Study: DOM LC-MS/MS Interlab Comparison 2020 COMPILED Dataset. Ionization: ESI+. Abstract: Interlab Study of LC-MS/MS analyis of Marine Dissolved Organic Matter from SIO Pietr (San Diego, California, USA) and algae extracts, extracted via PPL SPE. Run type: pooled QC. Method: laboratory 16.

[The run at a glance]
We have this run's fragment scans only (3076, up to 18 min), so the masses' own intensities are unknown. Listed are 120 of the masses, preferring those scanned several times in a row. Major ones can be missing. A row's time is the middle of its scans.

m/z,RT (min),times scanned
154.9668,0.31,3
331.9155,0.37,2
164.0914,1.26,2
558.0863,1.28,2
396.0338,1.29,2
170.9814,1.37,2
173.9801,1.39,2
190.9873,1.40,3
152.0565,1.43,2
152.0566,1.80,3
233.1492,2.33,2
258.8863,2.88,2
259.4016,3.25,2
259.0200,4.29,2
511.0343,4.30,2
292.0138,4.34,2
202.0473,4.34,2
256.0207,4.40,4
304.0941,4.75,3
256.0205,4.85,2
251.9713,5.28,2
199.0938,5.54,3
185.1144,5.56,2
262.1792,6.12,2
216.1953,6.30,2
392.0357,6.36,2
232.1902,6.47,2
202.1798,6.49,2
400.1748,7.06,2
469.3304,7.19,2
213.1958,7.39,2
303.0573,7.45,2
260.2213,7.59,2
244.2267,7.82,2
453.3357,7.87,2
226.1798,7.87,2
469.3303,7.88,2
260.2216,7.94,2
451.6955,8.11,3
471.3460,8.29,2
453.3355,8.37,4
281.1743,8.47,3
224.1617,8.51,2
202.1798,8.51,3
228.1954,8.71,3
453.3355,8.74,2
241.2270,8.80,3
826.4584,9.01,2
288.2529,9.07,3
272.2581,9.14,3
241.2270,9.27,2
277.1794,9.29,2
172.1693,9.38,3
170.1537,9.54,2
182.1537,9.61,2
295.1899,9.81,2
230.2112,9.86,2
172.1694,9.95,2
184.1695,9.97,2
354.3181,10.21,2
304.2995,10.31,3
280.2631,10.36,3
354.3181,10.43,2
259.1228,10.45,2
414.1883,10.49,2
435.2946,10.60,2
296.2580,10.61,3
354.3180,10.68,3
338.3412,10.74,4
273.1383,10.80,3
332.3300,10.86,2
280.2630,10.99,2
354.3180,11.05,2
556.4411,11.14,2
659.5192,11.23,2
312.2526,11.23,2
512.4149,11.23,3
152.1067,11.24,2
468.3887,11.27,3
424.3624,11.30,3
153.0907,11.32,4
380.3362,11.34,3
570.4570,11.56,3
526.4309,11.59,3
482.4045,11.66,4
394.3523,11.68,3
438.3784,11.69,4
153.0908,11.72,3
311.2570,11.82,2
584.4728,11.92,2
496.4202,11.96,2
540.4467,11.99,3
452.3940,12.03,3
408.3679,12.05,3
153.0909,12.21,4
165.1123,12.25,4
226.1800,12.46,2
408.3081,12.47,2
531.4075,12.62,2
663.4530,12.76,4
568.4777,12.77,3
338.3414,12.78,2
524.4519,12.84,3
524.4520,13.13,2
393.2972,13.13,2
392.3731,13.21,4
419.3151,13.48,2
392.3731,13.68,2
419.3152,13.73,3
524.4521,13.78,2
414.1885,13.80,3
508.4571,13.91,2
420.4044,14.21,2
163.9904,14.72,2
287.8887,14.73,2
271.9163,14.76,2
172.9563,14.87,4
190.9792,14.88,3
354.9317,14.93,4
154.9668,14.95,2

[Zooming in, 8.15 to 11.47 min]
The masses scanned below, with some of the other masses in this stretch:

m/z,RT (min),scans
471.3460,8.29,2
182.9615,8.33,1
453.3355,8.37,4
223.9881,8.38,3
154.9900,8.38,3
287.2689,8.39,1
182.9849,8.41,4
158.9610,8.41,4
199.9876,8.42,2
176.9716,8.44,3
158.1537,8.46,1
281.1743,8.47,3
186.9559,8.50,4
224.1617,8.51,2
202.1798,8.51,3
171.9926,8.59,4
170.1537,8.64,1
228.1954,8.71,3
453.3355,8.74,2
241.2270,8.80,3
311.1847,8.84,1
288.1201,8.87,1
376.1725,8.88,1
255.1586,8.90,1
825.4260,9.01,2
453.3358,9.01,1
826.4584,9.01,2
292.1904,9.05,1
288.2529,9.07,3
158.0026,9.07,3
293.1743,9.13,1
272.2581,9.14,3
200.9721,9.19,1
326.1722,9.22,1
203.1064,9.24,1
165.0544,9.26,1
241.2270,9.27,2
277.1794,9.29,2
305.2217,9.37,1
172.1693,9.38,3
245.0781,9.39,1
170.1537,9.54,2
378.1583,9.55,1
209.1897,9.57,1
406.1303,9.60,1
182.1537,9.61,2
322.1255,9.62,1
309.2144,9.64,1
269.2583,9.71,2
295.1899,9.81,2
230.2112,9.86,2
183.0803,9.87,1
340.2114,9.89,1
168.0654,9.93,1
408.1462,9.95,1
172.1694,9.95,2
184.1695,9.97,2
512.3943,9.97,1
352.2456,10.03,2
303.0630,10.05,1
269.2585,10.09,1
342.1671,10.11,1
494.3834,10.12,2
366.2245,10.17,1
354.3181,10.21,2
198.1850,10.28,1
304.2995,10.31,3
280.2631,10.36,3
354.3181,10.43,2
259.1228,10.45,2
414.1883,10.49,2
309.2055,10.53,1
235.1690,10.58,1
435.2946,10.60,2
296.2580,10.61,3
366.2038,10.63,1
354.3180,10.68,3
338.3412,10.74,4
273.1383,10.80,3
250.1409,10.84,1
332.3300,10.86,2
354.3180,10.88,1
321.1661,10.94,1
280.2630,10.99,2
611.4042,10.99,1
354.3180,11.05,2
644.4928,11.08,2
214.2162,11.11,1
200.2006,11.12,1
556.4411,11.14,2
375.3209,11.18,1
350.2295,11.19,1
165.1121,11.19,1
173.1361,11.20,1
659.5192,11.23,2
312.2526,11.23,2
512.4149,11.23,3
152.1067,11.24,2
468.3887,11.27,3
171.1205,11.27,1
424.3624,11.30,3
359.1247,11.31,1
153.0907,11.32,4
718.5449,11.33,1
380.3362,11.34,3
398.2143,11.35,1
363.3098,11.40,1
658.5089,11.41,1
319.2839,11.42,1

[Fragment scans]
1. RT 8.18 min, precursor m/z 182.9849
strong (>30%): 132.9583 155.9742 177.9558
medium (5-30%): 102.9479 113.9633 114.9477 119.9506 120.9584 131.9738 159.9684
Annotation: Likely inorganic or metal-containing ion. Confidence 0.80.

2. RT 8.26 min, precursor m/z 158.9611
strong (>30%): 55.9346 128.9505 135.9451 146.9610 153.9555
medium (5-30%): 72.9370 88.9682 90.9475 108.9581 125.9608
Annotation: Likely inorganic or metal-containing ion. Confidence 0.80.

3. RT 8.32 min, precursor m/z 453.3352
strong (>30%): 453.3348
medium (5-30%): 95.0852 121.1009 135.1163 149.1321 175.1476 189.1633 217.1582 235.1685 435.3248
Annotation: The ion is C30H45O3+. Confidence 1.00.
Fragment ions:
- 453.3348 = precursor
- 435.3248 = C30H43O2+ loss of H2O
- 235.1685 = C15H23O2+
- 217.1582 = C15H21O+
- 189.1633 = C14H21+
- 175.1476 = C13H19+
- 149.1321 = C11H17+
- 135.1163 = C10H15+
- 121.1009 = C9H13+
- 95.0852 = C7H11+

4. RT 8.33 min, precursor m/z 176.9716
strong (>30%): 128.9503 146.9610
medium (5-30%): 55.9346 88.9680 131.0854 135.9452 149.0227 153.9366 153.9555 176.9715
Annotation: Likely inorganic or metal-containing ion. Confidence 0.80.

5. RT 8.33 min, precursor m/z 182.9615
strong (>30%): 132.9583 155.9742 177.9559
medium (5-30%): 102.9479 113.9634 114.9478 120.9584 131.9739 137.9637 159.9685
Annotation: Likely inorganic or metal-containing ion. Confidence 0.80.

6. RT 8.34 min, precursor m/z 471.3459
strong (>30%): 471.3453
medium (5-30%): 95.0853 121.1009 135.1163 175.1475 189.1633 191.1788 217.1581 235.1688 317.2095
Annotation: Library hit: enoxolone; C30H46O4; [M+H]+; CC1(C(=O)O)CCC2(C)CCC3(C)C(=CC(=O)C4C5(C)CCC(O)C(C)(C)C5CCC43C)C2C1. The spectrum does not separate it from CC1(C(=O)O)CCC2(C)CCC3(C)C(=C2C1)CC(=O)C1C2(C)CCC(O)C(C)(C)C2CCC13C. (Prenol lipids).
Fragment ions:
- 471.3453 = precursor
- 317.2095 = C20H29O3+
- 235.1688 = C15H23O2+
- 217.1581 = C15H21O+
- 191.1788 = C14H23+
- 189.1633 = C14H21+
- 175.1475 = C13H19+
- 135.1163 = C10H15+
- 121.1009 = C9H13+
- 95.0853 = C7H11+

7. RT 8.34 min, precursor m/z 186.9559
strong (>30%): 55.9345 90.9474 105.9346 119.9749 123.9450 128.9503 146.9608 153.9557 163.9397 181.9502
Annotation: Likely inorganic or metal-containing ion. Confidence 0.80.

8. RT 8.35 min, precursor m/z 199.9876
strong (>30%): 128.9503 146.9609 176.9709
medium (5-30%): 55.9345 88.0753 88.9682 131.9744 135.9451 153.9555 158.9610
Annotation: Likely inorganic or metal-containing ion. Confidence 0.80.

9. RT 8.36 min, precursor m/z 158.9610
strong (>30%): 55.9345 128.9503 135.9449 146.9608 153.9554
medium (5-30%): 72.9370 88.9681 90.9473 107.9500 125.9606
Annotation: Likely inorganic or metal-containing ion. Confidence 0.80.

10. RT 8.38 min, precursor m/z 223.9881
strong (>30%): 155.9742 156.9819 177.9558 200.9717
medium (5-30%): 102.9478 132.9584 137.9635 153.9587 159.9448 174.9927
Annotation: Likely inorganic or metal-containing ion. Confidence 0.80.

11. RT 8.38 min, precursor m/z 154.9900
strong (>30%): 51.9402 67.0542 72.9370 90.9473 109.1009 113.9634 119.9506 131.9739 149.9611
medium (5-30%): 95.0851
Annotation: Reads as iron adduct ion (FeC4H7N2O+). Confidence 0.96.

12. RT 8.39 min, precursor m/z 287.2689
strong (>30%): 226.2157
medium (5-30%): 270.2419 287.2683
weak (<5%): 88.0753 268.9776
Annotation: Ion C16H35N2O2+, likely [M+H]+ of C16H34N2O2; structure open. Confidence 0.99.
Fragment ions:
- 287.2683 = precursor
- 270.2419 = C16H32NO2+ loss of NH3
- 226.2157 = C14H28NO+ loss of C2H7NO
Ranked candidates for C16H34N2O2 [M+H]+:
- N-[2-(2-hydroxyethylamino)ethyl]dodecanamide, CCCCCCCCCCCC(=O)NCCNCCO: 0.23
- not listed: 0.77

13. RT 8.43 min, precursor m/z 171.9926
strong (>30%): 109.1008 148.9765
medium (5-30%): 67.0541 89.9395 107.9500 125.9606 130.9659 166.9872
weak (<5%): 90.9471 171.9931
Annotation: Likely inorganic or metal-containing ion. Confidence 0.80.

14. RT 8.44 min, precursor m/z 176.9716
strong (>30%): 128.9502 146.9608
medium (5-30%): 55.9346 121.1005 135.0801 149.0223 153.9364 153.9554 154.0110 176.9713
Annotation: Likely inorganic or metal-containing ion. Confidence 0.80.

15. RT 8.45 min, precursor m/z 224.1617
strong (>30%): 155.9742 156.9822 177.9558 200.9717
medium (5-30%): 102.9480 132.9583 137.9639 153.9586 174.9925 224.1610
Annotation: The ion is C11H23NNaO2+. Another ion of the same compound would help confirm this. Some main peaks are unassigned, so the spectrum may be mixed.

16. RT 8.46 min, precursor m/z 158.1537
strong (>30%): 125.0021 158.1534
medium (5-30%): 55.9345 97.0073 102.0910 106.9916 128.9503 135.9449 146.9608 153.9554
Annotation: Best ion formula, uncertain: C9H20NO+. Some main peaks are unassigned, so the spectrum may be mixed.

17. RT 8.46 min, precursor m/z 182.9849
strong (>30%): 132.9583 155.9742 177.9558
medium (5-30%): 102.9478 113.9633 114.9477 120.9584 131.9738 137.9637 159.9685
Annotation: Likely inorganic or metal-containing ion. Confidence 0.80.

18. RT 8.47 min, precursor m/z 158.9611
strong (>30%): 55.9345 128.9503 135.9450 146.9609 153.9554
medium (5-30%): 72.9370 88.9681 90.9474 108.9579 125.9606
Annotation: Likely inorganic or metal-containing ion. Confidence 0.80.

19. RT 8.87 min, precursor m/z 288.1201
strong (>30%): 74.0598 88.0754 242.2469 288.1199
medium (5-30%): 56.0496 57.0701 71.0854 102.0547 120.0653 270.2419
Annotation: Unknown.

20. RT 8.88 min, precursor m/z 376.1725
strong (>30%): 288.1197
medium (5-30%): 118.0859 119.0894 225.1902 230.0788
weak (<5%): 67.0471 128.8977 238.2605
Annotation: Best ion formula, uncertain: C18H27NNaO6+. Confidence 0.77.
Fragment ions:
- 288.1197 = C14H19NNaO4+ loss of C4H8O2
- 230.0788 = C11H13NNaO3+
- 118.0859 = C5H12NO2+

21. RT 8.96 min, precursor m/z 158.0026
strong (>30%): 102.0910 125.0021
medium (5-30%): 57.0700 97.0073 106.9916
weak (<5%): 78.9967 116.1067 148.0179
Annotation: No confident match or formula.

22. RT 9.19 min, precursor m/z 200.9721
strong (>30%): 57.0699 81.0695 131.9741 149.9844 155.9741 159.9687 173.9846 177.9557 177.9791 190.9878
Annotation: No confident match or formula.

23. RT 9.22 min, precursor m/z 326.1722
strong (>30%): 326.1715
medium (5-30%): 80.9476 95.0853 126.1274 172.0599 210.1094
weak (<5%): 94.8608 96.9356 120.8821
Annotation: Best ion formula, uncertain: C15H29KNO4+. Another ion of the same compound would help confirm this.

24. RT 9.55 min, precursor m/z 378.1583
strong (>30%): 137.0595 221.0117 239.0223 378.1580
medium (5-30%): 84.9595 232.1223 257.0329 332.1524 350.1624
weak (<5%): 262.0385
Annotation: Precursor loses CO to 350.1624, CH2O2 to 332.1524.

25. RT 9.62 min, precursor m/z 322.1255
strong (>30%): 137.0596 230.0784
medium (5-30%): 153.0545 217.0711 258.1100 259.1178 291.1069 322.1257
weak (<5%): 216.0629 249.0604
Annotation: Precursor loses CH2O2 + H2O to 258.1100. Candidate ion formulas, none certain: C14H21NNaO6+, score 0.31.

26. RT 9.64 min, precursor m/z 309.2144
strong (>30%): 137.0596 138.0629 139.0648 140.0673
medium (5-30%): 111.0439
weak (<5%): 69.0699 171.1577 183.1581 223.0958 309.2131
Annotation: Unknown.

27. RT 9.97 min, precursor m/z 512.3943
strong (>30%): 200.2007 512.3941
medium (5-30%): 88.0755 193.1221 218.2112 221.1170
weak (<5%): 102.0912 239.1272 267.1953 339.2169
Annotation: Ion C29H54NO6+, likely [M+H]+ of C29H53NO6; structure open. Confidence 0.78.
Fragment ions:
- 512.3941 = precursor
- 267.1953 = C16H27O3+
- 221.1170 = C13H17O3+
- 218.2112 = C12H28NO2+
- 200.2007 = C12H26NO+
- 193.1221 = C12H17O2+
- 102.0912 = C5H12NO+
- 88.0755 = C4H10NO+

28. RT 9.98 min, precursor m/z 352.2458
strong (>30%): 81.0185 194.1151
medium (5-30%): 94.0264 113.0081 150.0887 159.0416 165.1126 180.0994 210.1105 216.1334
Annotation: Ion C18H35NNaO4+, likely [M+Na]+ of C18H35NO4; structure open. Confidence 0.75.
Fragment ions:
- 210.1105 = C9H17NNaO3+
- 194.1151 = C9H17NNaO2+
- 180.0994 = C8H15NNaO2+
- 165.1126 = C7H17O4+
- 150.0887 = C7H13NNaO+
- 94.0264 = C3H5NNaO+
Ranked candidates for C18H35NO4 [M+Na]+:
- CCCCCCCCC1OOC(CCCCCCCC(N)=O)O1 (in silico): 0.19
- not listed: 0.81

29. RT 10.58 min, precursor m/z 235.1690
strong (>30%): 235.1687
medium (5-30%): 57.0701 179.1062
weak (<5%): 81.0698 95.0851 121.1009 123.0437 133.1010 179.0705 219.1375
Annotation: Tentatively 3,5-Ditert-butyl-4-hydroxybenzaldehyde, CC(C)(C)c1cc(C=O)cc(C(C)(C)C)c1O (C15H22O2, [M+H]+). Confidence 0.68.
Fragment ions:
- 235.1687 = precursor
- 179.1062 = C11H15O2+ loss of C4H8
- 123.0437 = C7H7O2+
- 95.0851 = C7H11+
- 81.0698 = C6H9+
- 57.0701 = C4H9+
Ranked candidates for C15H22O2 [M+H]+:
- 3,5-Ditert-butyl-4-hydroxybenzaldehyde, CC(C)(C)c1cc(C=O)cc(C(C)(C)C)c1O: 0.68
- 3,5-Di-tert-butylsalicylaldehyde, CC(C)(C)c1cc(C=O)c(O)c(C(C)(C)C)c1: 0.06
- not listed: 0.26

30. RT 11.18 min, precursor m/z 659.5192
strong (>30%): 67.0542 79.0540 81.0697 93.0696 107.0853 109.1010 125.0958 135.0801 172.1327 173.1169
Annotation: Best ion formula, uncertain: C36H71N2O8+. Another ion of the same compound would help confirm this. Confidence 0.68.
Fragment ions:
- 173.1169 = C9H17O3+
- 172.1327 = C9H18NO2+
- 135.0801 = C9H11O+
- 125.0958 = C8H13O+
- 109.1010 = C8H13+
- 107.0853 = C8H11+
- 93.0696 = C7H9+
- 81.0697 = C6H9+
- 79.0540 = C6H7+
- 67.0542 = C5H7+

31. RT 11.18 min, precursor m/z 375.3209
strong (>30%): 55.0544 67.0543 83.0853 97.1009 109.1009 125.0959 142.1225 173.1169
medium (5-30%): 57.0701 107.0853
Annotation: Best ion formula, uncertain: C20H43N2O4+. Another ion of the same compound would help confirm this. Confidence 0.80.
Fragment ions:
- 173.1169 = C9H17O3+
- 142.1225 = C8H16NO+
- 125.0959 = C8H13O+
- 109.1009 = C8H13+
- 107.0853 = C8H11+
- 97.1009 = C7H13+
- 83.0853 = C6H11+
- 67.0543 = C5H7+
- 57.0701 = C4H9+
- 55.0544 = C4H7+

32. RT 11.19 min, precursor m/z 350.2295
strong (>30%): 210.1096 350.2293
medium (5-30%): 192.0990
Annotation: Ion C18H33NNaO4+, likely [M+Na]+ of C18H33NO4; structure open. Confidence 0.77.
Fragment ions:
- 350.2293 = precursor
- 210.1096 = C9H17NNaO3+
- 192.0990 = C9H15NNaO2+

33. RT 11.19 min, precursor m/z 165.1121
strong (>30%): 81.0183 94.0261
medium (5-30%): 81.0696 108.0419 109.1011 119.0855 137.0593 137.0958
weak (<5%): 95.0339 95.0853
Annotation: Candidate ion formulas, none certain: C7H17O4+, score 0.78. If right, neutral C7H16O4, [M+H]+. If C7H17O4+: fragment formulas: 95.0339 C2H7O4+, 81.0696 C6H9+.

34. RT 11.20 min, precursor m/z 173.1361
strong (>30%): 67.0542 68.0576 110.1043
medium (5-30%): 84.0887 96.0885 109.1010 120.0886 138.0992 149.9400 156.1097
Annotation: The ion is C9H18NO2+. What was isolated is the M+1 isotope of that ion.

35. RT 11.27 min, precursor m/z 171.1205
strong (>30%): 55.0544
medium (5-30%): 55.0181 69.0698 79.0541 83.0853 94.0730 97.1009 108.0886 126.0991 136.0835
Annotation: The ion is C9H16NO2+. What was isolated is the M+1 isotope of that ion. Confidence 0.98.

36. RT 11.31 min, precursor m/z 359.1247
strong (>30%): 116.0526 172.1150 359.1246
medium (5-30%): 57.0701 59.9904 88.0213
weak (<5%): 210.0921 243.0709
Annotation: Candidate ion formulas, none certain: C19H23N2OS2+, score 0.12.

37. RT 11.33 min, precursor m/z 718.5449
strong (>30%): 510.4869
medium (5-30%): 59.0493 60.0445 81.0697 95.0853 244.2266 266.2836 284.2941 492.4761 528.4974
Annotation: Ion C39H76NO10+, likely [M+H]+ of C39H75NO10; structure open. Confidence 0.93. Likely class: Sphingolipids.
Fragment ions:
- 528.4974 = C32H66NO4+
- 510.4869 = C32H64NO3+
- 492.4761 = C32H62NO2+
- 284.2941 = C18H38NO+
- 266.2836 = C18H36N+
- 244.2266 = C14H30NO2+
- 95.0853 = C7H11+
- 81.0697 = C6H9+
- 60.0445 = C2H6NO+
- 59.0493 = C3H7O+
Ranked candidates for C39H75NO10 [M+H]+:
- CCCCCCCCCCCCCCCC(O)C(COC1OC(C(=O)OC)C(O)C(O)C1O)NC(=O)C(O)CCCCCCCCCCCC: 0.16
- not listed: 0.84

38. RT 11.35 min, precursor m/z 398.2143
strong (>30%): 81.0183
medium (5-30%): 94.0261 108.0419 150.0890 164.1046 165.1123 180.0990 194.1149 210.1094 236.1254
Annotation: Candidate ion formulas, none certain: C18H33NNaO7+, score 0.18.

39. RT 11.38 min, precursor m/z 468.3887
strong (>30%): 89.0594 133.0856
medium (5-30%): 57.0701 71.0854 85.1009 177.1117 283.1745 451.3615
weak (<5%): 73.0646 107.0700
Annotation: Tentatively Hexaethylene glycol monododecyl ether, CCCCCCCCCCCCOCCOCCOCCOCCOCCOCCO or a related isomer (C24H50O7, [M+NH4]+). Confidence 0.57. Likely class: Organooxygen compounds.
Fragment ions:
- 451.3615 = C24H51O7+ loss of NH3
- 283.1745 = C12H27O7+
- 107.0700 = C4H11O3+
- 85.1009 = C6H13+
- 73.0646 = C4H9O+
- 71.0854 = C5H11+
- 57.0701 = C4H9+

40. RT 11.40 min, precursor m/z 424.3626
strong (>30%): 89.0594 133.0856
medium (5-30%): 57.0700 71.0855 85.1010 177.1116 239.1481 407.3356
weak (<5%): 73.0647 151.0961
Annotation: [M+NH4]+ of C22H46O6; probably Laureth-5, CCCCCCCCCCCCOCCOCCOCCOCCOCCO or a near isomer. Confidence 0.80.
Fragment ions:
- 407.3356 = C22H47O6+ loss of NH3
- 239.1481 = C10H23O6+
- 85.1010 = C6H13+
- 73.0647 = C4H9O+
- 71.0855 = C5H11+
- 57.0700 = C4H9+

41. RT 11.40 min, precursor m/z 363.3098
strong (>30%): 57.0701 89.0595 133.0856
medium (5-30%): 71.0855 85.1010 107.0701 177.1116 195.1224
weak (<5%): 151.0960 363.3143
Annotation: [M+H]+ of 3,6,9,12-Tetraoxatetracosan-1-ol (C20H42O5); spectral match. CCCCCCCCCCCCOCCOCCOCCOCCO Chain isomers are possible.
Fragment ions:
- 195.1224 = C8H19O5+
- 151.0960 = C6H15O4+
- 107.0701 = C4H11O3+
- 85.1010 = C6H13+
- 71.0855 = C5H11+
- 57.0701 = C4H9+

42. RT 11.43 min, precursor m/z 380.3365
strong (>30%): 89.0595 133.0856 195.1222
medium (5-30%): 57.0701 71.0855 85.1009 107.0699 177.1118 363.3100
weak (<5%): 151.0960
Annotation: Appears at about the same time as scan 41, and the two masses fit one molecule, C20H42O5, as [M+H]+ there and [M+NH4]+ here. [M+NH4]+ of C20H42O5; probably 3,6,9,12-Tetraoxatetracosan-1-ol, CCCCCCCCCCCCOCCOCCOCCOCCO or a near isomer. Confidence 0.80. Likely class: Organooxygen compounds.
Fragment ions:
- 363.3100 = C20H43O5+ loss of NH3
- 195.1222 = C8H19O5+
- 151.0960 = C6H15O4+
- 107.0699 = C4H11O3+
- 85.1009 = C6H13+
- 71.0855 = C5H11+
- 57.0701 = C4H9+

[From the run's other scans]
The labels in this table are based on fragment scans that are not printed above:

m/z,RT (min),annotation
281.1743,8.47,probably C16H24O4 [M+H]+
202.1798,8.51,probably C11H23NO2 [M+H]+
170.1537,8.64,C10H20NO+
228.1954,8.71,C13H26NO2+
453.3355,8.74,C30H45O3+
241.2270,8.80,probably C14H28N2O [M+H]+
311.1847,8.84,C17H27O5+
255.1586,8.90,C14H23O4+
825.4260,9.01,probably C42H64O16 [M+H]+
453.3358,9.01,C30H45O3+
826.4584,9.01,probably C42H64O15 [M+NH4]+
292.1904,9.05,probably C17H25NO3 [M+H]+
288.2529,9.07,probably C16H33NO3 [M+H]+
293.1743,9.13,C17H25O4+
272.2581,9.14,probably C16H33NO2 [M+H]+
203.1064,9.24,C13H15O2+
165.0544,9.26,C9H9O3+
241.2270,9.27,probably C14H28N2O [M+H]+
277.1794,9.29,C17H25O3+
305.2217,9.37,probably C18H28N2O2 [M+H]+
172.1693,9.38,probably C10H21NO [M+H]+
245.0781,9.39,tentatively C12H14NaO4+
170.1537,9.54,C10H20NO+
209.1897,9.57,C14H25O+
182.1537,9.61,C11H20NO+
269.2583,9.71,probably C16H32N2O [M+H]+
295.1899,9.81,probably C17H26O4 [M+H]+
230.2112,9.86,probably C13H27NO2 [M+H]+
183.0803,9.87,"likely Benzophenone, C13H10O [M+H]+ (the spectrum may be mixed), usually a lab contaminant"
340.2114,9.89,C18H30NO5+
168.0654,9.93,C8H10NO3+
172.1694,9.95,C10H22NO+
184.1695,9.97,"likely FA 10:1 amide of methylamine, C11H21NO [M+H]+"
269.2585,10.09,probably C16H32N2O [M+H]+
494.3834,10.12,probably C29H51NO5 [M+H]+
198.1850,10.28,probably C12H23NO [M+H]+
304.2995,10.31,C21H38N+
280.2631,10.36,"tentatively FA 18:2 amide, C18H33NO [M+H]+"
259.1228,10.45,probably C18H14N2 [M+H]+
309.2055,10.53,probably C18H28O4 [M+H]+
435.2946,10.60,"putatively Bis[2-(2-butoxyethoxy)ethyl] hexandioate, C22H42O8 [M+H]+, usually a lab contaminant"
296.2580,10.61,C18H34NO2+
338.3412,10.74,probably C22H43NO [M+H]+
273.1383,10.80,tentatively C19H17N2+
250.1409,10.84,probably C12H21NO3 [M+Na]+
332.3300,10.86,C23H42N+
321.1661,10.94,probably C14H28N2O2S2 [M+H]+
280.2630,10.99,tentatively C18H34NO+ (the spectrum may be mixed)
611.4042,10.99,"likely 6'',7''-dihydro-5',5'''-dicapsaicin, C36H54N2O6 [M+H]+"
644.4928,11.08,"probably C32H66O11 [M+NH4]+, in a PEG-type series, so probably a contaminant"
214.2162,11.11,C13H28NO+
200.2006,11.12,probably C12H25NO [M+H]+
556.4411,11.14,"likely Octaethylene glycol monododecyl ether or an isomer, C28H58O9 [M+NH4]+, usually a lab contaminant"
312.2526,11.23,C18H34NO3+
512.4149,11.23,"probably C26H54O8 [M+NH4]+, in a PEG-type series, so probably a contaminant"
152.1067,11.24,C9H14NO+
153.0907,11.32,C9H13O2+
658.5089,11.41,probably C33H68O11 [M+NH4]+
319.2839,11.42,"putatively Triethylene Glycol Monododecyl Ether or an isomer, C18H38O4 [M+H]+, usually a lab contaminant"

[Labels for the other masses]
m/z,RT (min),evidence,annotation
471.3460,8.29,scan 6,"putatively enoxolone or an isomer, C30H46O4 [M+H]+"
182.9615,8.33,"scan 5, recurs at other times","probably an inorganic or metal-containing ion (perhaps background, or a peak's tail)"
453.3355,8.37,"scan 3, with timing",probably [M+H-H2O]+ of the molecule that gives 471.3460 (putatively enoxolone or an isomer)
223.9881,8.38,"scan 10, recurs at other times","probably an inorganic or metal-containing ion (perhaps background, or a peak's tail)"
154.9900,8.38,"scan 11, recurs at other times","probably an iron adduct ion (perhaps background, or a peak's tail)"
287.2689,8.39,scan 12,probably C16H34N2O2 [M+H]+
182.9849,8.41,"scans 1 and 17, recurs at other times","probably an inorganic or metal-containing ion (perhaps background, or a peak's tail)"
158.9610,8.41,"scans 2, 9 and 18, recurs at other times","probably an inorganic or metal-containing ion (perhaps background, or a peak's tail)"
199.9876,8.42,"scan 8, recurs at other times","probably an inorganic or metal-containing ion (perhaps background, or a peak's tail)"
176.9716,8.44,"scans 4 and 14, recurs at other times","probably an inorganic or metal-containing ion (perhaps background, or a peak's tail)"
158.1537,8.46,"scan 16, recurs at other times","tentatively C9H20NO+ (the spectrum may be mixed) (perhaps background, or a peak's tail)"
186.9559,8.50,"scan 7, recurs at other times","probably an inorganic or metal-containing ion (perhaps background, or a peak's tail)"
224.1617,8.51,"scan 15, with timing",probably [M+Na]+ of the molecule that gives 202.1798 (C11H23NO2)
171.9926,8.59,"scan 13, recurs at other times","probably an inorganic or metal-containing ion (perhaps background, or a peak's tail)"
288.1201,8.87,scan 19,unassigned
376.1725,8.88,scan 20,tentatively C18H27NNaO6+
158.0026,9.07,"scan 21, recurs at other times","unassigned (perhaps background, or a peak's tail)"
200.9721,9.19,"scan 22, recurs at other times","unassigned (perhaps background, or a peak's tail)"
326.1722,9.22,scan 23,tentatively C15H29KNO4+
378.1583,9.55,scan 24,unassigned
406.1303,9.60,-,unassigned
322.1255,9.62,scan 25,unassigned
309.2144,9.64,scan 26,unassigned
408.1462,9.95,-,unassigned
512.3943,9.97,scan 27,probably C29H53NO6 [M+H]+
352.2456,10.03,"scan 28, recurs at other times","probably C18H35NO4 [M+Na]+ (perhaps background, or a peak's tail)"
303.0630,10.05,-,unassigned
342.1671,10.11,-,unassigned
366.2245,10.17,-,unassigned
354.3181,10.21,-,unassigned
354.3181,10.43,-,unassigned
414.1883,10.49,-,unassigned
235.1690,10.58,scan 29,"tentatively 3,5-Ditert-butyl-4-hydroxybenzaldehyde, C15H22O2 [M+H]+, usually a lab contaminant"
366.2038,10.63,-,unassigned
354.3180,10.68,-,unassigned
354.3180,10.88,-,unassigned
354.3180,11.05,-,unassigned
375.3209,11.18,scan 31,tentatively C20H43N2O4+
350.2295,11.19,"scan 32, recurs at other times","probably C18H33NO4 [M+Na]+ (perhaps background, or a peak's tail)"
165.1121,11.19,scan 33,unassigned
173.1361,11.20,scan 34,perhaps an isotope peak of C9H18NO2+
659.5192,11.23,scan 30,tentatively C36H71N2O8+
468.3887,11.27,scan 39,"tentatively Hexaethylene glycol monododecyl ether or an isomer, C24H50O7 [M+NH4]+, usually a lab contaminant"
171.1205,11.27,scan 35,perhaps an isotope peak of C9H16NO2+
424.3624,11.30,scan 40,"likely Laureth-5 or an isomer, C22H46O6 [M+NH4]+, usually a lab contaminant"
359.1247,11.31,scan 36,unassigned
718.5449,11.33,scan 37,probably C39H75NO10 [M+H]+
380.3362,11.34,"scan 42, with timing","probably [M+NH4]+ of the molecule that gives 363.3098 (putatively 3,6,9,12-Tetraoxatetracosan-1-ol or an isomer), usually a lab contaminant"
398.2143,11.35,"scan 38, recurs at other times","unassigned (perhaps background, or a peak's tail)"
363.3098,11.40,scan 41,"putatively 3,6,9,12-Tetraoxatetracosan-1-ol or an isomer, C20H42O5 [M+H]+, usually a lab contaminant"

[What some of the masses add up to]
- At 8.29 min, 2 masses probably come from one molecule, putatively enoxolone or an isomer (C30H46O4): 471.3460 [M+H]+ and 453.3355 [M+H-H2O]+.
- At 8.51 min, 2 masses probably come from one molecule, C11H23NO2: 202.1798 [M+H]+ and 224.1617 [M+Na]+.
- At 11.40 min, 2 masses probably come from one molecule, putatively 3,6,9,12-Tetraoxatetracosan-1-ol or an isomer (C20H42O5), usually a lab contaminant: 363.3098 [M+H]+ and 380.3362 [M+NH4]+.